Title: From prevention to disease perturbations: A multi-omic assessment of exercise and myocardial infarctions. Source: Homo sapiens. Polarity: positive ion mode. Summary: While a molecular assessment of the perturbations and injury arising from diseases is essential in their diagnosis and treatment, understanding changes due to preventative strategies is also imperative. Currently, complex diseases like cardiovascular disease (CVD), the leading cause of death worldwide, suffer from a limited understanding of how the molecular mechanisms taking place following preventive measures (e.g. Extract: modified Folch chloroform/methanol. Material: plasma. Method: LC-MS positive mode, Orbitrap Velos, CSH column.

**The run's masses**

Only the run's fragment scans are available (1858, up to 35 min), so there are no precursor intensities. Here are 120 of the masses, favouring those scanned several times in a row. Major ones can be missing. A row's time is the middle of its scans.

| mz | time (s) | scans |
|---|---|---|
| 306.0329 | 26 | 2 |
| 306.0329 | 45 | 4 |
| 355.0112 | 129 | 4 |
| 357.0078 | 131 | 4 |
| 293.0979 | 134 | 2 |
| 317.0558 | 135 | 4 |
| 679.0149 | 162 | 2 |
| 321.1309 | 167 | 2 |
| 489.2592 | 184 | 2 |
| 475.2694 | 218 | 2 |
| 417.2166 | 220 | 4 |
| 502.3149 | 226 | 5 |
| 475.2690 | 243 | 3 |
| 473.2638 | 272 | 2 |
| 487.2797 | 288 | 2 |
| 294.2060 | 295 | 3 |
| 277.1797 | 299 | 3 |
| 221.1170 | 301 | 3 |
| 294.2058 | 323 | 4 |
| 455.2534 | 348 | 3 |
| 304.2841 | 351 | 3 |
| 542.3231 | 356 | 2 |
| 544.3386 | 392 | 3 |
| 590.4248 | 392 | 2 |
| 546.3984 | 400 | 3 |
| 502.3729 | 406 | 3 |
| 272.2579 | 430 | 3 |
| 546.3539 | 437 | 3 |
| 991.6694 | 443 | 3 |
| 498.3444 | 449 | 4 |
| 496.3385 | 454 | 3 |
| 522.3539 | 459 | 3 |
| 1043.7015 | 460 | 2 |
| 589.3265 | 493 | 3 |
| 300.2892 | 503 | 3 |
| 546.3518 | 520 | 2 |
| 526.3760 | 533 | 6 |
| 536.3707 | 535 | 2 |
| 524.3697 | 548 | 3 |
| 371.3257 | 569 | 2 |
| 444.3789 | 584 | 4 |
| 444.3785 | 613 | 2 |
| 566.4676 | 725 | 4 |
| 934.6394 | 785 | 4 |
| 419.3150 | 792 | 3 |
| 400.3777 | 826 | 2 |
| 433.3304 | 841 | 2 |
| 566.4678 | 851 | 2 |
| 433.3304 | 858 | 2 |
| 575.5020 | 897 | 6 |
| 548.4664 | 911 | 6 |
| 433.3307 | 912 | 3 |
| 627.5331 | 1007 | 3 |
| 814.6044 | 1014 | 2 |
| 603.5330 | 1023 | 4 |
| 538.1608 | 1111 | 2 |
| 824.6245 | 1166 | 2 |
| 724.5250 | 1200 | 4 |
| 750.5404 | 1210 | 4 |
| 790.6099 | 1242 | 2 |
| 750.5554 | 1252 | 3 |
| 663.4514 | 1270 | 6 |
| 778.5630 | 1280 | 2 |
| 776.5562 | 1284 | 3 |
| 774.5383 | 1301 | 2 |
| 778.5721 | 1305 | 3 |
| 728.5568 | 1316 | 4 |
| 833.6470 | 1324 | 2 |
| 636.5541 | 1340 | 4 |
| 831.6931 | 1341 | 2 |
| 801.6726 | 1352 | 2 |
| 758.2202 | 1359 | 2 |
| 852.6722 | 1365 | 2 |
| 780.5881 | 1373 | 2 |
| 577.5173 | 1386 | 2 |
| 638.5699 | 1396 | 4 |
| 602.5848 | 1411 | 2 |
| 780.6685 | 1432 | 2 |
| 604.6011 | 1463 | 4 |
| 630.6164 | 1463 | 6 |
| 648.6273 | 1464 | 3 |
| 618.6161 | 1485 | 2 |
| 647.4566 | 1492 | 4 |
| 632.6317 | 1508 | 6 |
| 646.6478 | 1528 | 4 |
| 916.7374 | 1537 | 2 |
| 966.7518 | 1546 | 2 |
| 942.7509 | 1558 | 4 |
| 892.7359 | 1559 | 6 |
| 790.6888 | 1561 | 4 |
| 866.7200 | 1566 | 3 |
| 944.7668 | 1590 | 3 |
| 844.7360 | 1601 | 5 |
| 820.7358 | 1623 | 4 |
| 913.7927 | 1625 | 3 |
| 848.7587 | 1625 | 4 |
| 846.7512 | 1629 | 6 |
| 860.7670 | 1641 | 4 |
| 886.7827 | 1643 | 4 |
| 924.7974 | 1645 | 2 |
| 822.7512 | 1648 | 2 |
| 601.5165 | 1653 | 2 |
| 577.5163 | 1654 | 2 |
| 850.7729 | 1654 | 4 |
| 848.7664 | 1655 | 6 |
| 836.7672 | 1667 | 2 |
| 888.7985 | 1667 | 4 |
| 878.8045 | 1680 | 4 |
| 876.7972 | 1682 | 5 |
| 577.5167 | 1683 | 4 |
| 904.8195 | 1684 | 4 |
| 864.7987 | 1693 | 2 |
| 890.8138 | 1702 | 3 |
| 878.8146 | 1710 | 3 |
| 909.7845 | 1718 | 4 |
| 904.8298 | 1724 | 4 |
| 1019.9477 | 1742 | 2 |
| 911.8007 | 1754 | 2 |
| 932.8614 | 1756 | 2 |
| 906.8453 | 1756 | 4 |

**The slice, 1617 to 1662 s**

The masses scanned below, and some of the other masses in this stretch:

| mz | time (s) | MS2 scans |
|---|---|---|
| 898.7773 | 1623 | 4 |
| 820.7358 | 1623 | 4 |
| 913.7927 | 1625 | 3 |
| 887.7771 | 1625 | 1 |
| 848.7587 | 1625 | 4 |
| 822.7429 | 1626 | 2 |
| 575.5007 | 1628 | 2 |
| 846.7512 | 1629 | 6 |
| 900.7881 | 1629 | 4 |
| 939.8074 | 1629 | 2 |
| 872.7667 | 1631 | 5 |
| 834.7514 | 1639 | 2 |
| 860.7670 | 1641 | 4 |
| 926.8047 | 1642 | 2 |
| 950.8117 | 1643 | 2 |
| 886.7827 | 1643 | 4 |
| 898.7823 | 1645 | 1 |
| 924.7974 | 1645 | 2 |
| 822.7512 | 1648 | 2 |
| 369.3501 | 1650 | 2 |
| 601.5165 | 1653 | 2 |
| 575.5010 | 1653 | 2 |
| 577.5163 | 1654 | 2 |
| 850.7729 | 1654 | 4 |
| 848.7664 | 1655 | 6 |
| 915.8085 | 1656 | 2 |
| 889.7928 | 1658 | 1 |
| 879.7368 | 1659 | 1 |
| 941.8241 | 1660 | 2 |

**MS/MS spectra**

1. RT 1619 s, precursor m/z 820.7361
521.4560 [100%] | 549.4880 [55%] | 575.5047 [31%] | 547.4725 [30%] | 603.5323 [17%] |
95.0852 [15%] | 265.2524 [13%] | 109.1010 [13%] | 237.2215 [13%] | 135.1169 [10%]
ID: Level 3: TG 48:2 | C51H94O6 | [M+NH4]+. Sum composition; the individual chains are not resolved.
Peak assignments: 603.5323: C39H71O4+; 575.5047: C37H67O4+; 549.4880: C35H65O4+; 547.4725: C35H63O4+; 521.4560: C33H61O4+; 265.2524: C18H33O+; 237.2215: C16H29O+; 135.1169: C10H15+; 109.1010: C8H13+; 95.0852: C7H11+

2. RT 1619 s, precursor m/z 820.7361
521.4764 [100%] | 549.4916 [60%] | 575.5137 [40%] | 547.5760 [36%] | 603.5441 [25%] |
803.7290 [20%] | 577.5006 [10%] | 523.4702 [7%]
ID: The ion is C51H98NO6+.

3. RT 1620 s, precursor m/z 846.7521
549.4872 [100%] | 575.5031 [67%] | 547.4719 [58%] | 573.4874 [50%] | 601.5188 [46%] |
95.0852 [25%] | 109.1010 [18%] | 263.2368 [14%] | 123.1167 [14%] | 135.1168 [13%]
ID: triacylglycerol; TG 50:3; C53H96O6; [M+NH4]+.
Peak assignments: 601.5188: C39H69O4+; 575.5031: C37H67O4+; 573.4874: C37H65O4+; 549.4872: C35H65O4+; 547.4719: C35H63O4+; 263.2368: C18H31O+; 135.1168: C10H15+; 123.1167: C9H15+; 109.1010: C8H13+; 95.0852: C7H11+

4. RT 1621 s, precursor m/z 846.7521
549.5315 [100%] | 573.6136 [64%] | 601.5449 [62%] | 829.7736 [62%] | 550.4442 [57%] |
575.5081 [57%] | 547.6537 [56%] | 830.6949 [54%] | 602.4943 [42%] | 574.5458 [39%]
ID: Best ion formula, uncertain: C53H100NO6+.

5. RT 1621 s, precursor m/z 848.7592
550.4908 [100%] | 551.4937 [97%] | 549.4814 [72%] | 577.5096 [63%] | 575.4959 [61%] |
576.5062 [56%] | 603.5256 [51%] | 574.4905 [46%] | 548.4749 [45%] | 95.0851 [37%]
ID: The ion is C53H100NO6+. The selected precursor is its M+2 isotope peak.

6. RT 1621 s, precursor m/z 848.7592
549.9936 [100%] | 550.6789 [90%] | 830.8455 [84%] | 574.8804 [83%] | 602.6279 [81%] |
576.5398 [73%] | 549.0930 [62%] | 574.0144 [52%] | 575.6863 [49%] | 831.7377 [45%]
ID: Best ion formula, uncertain: C53H100NO6+. The selected precursor is its M+2 isotope peak.

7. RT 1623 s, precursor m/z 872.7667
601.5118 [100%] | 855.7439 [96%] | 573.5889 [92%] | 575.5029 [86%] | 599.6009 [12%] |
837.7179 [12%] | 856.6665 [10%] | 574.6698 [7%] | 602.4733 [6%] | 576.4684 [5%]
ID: The ion is C55H102NO6+.

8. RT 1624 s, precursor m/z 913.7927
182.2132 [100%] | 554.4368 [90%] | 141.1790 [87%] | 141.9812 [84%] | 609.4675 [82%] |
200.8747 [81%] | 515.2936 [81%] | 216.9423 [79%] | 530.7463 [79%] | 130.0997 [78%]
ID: The ion is C57H105N2O6+. This ion alone may not settle the call.

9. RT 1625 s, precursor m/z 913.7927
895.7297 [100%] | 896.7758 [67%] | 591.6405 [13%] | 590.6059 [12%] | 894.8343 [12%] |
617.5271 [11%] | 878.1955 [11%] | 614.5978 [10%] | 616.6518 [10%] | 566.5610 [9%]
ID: Best ion formula, uncertain: C57H105N2O6+. This ion alone may not settle the call.

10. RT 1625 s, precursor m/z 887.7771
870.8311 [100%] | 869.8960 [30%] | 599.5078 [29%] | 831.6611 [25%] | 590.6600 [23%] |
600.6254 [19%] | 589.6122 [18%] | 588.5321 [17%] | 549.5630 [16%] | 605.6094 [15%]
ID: Best ion formula, uncertain: C55H103N2O6+. This ion alone may not settle the call.

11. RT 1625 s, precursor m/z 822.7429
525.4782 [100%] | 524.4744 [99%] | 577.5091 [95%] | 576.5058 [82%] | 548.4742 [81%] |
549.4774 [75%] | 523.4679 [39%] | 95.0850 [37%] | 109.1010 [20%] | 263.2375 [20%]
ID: The ion is C51H98NO6+. The selected precursor is its M+2 isotope peak.

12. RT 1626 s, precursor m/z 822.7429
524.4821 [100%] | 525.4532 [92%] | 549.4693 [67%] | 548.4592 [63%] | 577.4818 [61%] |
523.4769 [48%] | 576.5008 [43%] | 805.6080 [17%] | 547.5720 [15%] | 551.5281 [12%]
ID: Best ion formula, uncertain: C51H98NO6+. The selected precursor is its M+2 isotope peak.

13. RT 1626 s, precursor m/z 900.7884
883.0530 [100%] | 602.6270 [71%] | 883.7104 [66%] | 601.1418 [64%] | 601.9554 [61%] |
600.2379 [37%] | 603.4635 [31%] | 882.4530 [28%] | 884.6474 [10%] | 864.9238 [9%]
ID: The ion is C57H104NO6+. The selected precursor is its M+2 isotope peak.

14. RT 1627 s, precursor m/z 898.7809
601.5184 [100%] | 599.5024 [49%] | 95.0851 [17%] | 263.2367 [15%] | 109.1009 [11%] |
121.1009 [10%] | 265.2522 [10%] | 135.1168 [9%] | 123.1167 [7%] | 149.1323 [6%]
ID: Level 3: TG 54:5 | C57H100O6 | [M+NH4]+.
Peak assignments: 601.5184: C39H69O4+; 599.5024: C39H67O4+; 265.2522: C18H33O+; 263.2367: C18H31O+; 149.1323: C11H17+; 135.1168: C10H15+; 123.1167: C9H15+; 121.1009: C9H13+; 109.1009: C8H13+; 95.0851: C7H11+

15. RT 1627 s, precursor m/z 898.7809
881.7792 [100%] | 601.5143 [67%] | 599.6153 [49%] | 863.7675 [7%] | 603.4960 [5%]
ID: The ion is C57H104NO6+. A better scan would help confirm this.

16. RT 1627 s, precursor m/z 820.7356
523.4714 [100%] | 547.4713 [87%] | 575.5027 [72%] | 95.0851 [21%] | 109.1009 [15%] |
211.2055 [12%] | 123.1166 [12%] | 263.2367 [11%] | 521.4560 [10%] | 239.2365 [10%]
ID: Lipid: TG 48:2 (C51H94O6, [M+NH4]+). Only the total of carbons and double bonds is known.
Peak assignments: 575.5027: C37H67O4+; 547.4713: C35H63O4+; 523.4714: C33H63O4+; 521.4560: C33H61O4+; 263.2367: C18H31O+; 239.2365: C16H31O+; 211.2055: C14H27O+; 123.1166: C9H15+; 109.1009: C8H13+; 95.0851: C7H11+

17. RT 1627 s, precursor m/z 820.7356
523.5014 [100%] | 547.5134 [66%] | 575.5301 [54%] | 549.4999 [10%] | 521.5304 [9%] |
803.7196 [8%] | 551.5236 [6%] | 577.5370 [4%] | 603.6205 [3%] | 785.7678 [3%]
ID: The ion is C51H98NO6+. A better scan would help confirm this.

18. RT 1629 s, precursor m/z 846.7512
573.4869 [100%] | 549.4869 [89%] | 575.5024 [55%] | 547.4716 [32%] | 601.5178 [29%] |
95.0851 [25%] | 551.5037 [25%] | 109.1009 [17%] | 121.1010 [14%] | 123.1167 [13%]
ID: triacylglycerol; TG 50:3; C53H96O6; [M+NH4]+. Only the total of carbons and double bonds is known.
Peak assignments: 601.5178: C39H69O4+; 575.5024: C37H67O4+; 573.4869: C37H65O4+; 551.5037: C35H67O4+; 549.4869: C35H65O4+; 547.4716: C35H63O4+; 123.1167: C9H15+; 121.1010: C9H13+; 109.1009: C8H13+; 95.0851: C7H11+

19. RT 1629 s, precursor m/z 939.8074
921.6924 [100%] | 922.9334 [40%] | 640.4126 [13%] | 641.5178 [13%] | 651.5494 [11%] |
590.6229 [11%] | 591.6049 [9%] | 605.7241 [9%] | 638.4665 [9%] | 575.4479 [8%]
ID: Best ion formula, uncertain: C59H107N2O6+. This ion alone may not settle the call.

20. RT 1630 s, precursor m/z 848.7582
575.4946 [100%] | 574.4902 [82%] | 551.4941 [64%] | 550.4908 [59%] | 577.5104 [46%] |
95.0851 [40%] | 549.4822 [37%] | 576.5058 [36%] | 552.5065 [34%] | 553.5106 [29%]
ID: Best ion formula, uncertain: C53H100NO6+. The selected precursor is its M+2 isotope peak.

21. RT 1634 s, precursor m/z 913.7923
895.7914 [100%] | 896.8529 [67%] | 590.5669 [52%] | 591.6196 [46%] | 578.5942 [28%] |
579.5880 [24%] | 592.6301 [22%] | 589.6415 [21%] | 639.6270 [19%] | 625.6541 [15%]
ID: Best ion formula, uncertain: C57H105N2O6+. This ion alone may not settle the call.

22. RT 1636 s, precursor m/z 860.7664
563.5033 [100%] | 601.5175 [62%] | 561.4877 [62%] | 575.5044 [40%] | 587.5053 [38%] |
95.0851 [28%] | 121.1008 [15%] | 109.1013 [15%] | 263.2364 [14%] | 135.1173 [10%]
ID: Lipid: TG 51:3 (C54H98O6, [M+NH4]+). Sum composition; the individual chains are not resolved.
Peak assignments: 601.5175: C39H69O4+; 587.5053: C38H67O4+; 575.5044: C37H67O4+; 563.5033: C36H67O4+; 561.4877: C36H65O4+; 263.2364: C18H31O+; 135.1173: C10H15+; 121.1008: C9H13+; 109.1013: C8H13+; 95.0851: C7H11+

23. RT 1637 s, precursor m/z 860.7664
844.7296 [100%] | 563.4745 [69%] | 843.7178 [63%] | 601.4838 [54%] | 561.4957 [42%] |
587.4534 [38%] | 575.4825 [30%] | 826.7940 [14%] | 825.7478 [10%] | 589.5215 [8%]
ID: Best ion formula, uncertain: C54H102NO6+. Much of the strong signal is not assigned to this ion.

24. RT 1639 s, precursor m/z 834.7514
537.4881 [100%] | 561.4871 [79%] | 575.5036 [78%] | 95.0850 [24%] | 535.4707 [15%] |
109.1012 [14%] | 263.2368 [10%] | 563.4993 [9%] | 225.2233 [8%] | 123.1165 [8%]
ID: Level 3: TG 49:2 | C52H96O6 | [M+NH4]+. Only the total of carbons and double bonds is known.
Peak assignments: 575.5036: C37H67O4+; 561.4871: C36H65O4+; 537.4881: C34H65O4+; 535.4707: C34H63O4+; 263.2368: C18H31O+; 123.1165: C9H15+; 109.1012: C8H13+; 95.0850: C7H11+

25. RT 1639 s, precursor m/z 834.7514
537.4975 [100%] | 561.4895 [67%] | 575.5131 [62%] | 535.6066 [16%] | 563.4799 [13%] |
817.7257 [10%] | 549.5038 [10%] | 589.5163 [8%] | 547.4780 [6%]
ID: The ion is C52H100NO6+. A better scan would help confirm this.
Peak assignments: 817.7257: C52H97O6+; 589.5163: C38H69O4+; 561.4895: C36H65O4+

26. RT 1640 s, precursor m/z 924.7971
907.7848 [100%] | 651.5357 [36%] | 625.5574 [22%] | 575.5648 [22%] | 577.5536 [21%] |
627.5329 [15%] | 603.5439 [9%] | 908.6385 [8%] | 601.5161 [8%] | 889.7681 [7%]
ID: The ion is C59H106NO6+. Likely class: Glycerolipids.
Peak assignments: 651.5357: C43H71O4+; 627.5329: C41H71O4+; 625.5574: C42H73O3+; 601.5161: C39H69O4+; 577.5536: C38H73O3+

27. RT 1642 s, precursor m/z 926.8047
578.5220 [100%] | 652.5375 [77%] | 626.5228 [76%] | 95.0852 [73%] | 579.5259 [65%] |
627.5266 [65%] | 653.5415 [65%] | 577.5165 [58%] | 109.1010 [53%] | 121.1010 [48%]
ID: The ion is C59H106NO6+. Likely class: Glycerolipids. The selected precursor is its M+2 isotope peak.

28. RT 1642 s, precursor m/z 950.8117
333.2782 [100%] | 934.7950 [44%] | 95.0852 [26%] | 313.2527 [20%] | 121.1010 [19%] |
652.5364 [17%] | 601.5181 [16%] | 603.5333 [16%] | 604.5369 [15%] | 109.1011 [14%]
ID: Best ion formula, uncertain: C61H108NO6+.
Peak assignments: 934.7950: C61H106O6+•; 603.5333: C39H71O4+; 601.5181: C39H69O4+; 333.2782: C22H37O2+; 313.2527: C22H33O+; 121.1010: C9H13+; 109.1011: C8H13+; 95.0852: C7H11+

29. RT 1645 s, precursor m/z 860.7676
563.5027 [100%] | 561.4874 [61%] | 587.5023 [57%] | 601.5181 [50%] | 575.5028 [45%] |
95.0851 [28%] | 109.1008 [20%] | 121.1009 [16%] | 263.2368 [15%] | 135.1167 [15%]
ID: triacylglycerol; TG 51:3; C54H98O6; [M+NH4]+. Only the total of carbons and double bonds is known.
Peak assignments: 601.5181: C39H69O4+; 587.5023: C38H67O4+; 575.5028: C37H67O4+; 563.5027: C36H67O4+; 561.4874: C36H65O4+; 263.2368: C18H31O+; 135.1167: C10H15+; 121.1009: C9H13+; 109.1008: C8H13+; 95.0851: C7H11+

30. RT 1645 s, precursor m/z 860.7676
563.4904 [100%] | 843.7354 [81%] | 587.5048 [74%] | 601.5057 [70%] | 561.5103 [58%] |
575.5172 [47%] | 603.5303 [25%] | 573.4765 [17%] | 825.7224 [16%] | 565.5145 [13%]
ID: The ion is C54H102NO6+. Likely class: Glycerolipids.
Peak assignments: 601.5057: C38H67NO4+•; 587.5048: C38H67O4+; 573.4765: C36H63NO4+•; 563.4904: C35H65NO4+•

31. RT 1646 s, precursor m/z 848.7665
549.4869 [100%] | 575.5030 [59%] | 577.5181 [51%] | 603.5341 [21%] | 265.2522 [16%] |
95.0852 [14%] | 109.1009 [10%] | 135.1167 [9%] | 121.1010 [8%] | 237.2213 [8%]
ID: triacylglycerol; TG 50:2; C53H98O6; [M+NH4]+. Sum composition; the individual chains are not resolved.
Peak assignments: 603.5341: C39H71O4+; 577.5181: C37H69O4+; 575.5030: C37H67O4+; 549.4869: C35H65O4+; 265.2522: C18H33O+; 237.2213: C16H29O+; 135.1167: C10H15+; 121.1010: C9H13+; 109.1009: C8H13+; 95.0852: C7H11+

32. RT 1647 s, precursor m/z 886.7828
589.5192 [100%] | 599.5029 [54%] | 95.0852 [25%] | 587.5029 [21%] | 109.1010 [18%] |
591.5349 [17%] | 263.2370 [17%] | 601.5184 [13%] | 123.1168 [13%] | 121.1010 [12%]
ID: [M+NH4]+ of TG 53:4, C56H100O6 (rule-based lipid annotation). Sum composition; the individual chains are not resolved.
Peak assignments: 601.5184: C39H69O4+; 599.5029: C39H67O4+; 591.5349: C38H71O4+; 589.5192: C38H69O4+; 587.5029: C38H67O4+; 263.2370: C18H31O+; 123.1168: C9H15+; 121.1010: C9H13+; 109.1010: C8H13+; 95.0852: C7H11+

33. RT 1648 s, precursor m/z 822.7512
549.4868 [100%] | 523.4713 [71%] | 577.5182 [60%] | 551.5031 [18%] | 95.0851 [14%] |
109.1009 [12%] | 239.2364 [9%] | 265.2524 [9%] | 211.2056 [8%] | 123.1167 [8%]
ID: triacylglycerol; TG 48:1; C51H96O6; [M+NH4]+. Sum composition; the individual chains are not resolved.
Peak assignments: 577.5182: C37H69O4+; 551.5031: C35H67O4+; 549.4868: C35H65O4+; 523.4713: C33H63O4+; 265.2524: C18H33O+; 239.2364: C16H31O+; 211.2056: C14H27O+; 123.1167: C9H15+; 109.1009: C8H13+; 95.0851: C7H11+

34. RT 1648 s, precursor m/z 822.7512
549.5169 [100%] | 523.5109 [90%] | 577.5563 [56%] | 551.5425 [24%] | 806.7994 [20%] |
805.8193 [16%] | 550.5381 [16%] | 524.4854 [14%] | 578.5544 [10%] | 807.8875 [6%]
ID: Best ion formula, uncertain: C51H100NO6+. A better scan would help confirm this.

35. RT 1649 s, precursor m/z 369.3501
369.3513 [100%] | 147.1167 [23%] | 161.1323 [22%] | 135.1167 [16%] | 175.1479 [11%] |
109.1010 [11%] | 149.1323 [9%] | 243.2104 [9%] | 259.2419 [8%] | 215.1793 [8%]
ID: The ion is C27H45+. Likely class: Steroids and steroid derivatives.
Peak assignments: 369.3513: C27H45+ (precursor); 259.2419: C19H31+; 243.2104: C18H27+; 215.1793: C16H23+; 175.1479: C13H19+; 161.1323: C12H17+; 149.1323: C11H17+; 147.1167: C11H15+; 135.1167: C10H15+; 109.1010: C8H13+

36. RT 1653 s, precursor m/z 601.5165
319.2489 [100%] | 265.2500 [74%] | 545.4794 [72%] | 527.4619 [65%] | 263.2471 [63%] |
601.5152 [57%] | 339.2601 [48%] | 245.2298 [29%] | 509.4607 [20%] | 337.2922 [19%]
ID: Best ion formula, uncertain: C39H69O4+. A better scan would help confirm this. Much of the strong signal is not assigned to this ion.

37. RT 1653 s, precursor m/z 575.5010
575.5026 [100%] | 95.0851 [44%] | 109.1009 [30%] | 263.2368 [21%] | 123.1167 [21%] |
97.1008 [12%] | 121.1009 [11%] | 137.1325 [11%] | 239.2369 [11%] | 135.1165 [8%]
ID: The ion is C37H67O4+. Likely class: Glycerolipids.
Peak assignments: 575.5026: C37H67O4+ (precursor); 263.2368: C18H31O+; 239.2369: C16H31O+; 137.1325: C10H17+; 135.1165: C10H15+; 123.1167: C9H15+; 121.1009: C9H13+; 109.1009: C8H13+; 97.1008: C7H13+; 95.0851: C7H11+

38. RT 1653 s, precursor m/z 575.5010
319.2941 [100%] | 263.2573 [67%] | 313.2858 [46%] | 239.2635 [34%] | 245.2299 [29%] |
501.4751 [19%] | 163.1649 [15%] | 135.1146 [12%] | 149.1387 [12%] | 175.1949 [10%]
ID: Best ion formula, uncertain: C37H67O4+. Much of the strong signal is not assigned to this ion.

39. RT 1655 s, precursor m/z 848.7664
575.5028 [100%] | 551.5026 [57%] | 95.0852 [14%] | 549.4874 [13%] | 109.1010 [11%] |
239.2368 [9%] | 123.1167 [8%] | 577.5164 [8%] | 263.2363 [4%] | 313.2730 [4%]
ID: triacylglycerol; TG 50:2; C53H98O6; [M+NH4]+. Sum composition; the individual chains are not resolved.
Peak assignments: 577.5164: C37H69O4+; 575.5028: C37H67O4+; 551.5026: C35H67O4+; 549.4874: C35H65O4+; 313.2730: C19H37O3+; 263.2363: C18H31O+; 239.2368: C16H31O+; 123.1167: C9H15+; 109.1010: C8H13+; 95.0852: C7H11+

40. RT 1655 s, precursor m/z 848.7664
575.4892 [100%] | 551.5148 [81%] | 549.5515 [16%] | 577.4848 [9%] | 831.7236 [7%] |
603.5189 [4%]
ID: The ion is C53H102NO6+. Likely class: Glycerolipids.
Peak assignments: 577.4848: C36H65O5+; 575.4892: C36H65NO4+•

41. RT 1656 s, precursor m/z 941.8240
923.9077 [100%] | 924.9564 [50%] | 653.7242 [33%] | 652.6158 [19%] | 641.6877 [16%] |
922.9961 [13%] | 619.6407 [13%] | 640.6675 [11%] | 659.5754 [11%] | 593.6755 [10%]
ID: Best ion formula, uncertain: C59H109N2O6+. This ion alone may not settle the call.

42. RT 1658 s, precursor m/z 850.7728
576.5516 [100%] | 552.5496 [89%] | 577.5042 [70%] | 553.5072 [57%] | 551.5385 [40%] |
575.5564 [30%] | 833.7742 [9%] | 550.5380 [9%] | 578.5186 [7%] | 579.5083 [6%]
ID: Best ion formula, uncertain: C53H102NO6+. The selected precursor is its M+2 isotope peak.

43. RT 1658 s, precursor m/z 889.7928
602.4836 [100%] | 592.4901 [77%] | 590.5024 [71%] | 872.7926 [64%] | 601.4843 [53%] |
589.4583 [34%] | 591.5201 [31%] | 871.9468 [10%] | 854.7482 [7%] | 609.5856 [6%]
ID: Best ion formula, uncertain: C55H105N2O6+. This ion alone may not settle the call.
Peak assignments: 872.7926: C55H104N2O5+•; 592.4901: C36H66NO5+; 591.5201: C37H69NO4+•; 590.5024: C36H66N2O4+•

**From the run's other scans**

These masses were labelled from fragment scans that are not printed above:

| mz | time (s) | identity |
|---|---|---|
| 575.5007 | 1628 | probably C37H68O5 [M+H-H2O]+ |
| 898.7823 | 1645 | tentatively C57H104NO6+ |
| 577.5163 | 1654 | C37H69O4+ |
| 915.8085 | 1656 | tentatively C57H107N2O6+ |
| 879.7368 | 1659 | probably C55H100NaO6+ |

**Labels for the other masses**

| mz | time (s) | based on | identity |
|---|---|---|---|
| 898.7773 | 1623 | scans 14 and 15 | TG 54:5, C57H100O6 [M+NH4]+ |
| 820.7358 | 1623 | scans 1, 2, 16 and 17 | TG 48:2, C51H94O6 [M+NH4]+ |
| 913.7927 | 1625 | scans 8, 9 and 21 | probably C57H105N2O6+ |
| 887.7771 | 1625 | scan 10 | tentatively C55H103N2O6+ |
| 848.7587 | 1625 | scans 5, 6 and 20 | perhaps an isotope peak of C53H100NO6+ |
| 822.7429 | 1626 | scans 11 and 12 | perhaps an isotope peak of C51H98NO6+ |
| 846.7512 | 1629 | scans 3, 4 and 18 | TG 50:3, C53H96O6 [M+NH4]+ |
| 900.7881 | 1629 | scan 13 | perhaps an isotope peak of C57H104NO6+ |
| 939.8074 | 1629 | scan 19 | tentatively C59H107N2O6+ |
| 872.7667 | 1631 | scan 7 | probably C55H102NO6+ |
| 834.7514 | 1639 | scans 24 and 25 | TG 49:2, C52H96O6 [M+NH4]+ |
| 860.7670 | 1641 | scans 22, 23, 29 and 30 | TG 51:3, C54H98O6 [M+NH4]+ |
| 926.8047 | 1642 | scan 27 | perhaps an isotope peak of C59H106NO6+ |
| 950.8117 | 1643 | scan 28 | tentatively C61H108NO6+ |
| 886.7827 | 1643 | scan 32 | TG 53:4, C56H100O6 [M+NH4]+ |
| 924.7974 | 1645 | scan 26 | C59H106NO6+ |
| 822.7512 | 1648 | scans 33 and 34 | TG 48:1, C51H96O6 [M+NH4]+ |
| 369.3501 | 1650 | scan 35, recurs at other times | C27H45+ (perhaps background, or a peak's tail) |
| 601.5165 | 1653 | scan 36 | tentatively C39H69O4+ (the spectrum may be mixed) |
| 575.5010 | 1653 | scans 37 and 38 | C37H67O4+ |
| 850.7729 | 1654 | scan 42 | perhaps an isotope peak of C53H102NO6+ |
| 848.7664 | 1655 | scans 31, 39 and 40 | TG 50:2, C53H98O6 [M+NH4]+ |
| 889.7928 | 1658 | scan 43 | tentatively C55H105N2O6+ |
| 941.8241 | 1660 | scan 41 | tentatively C59H109N2O6+ |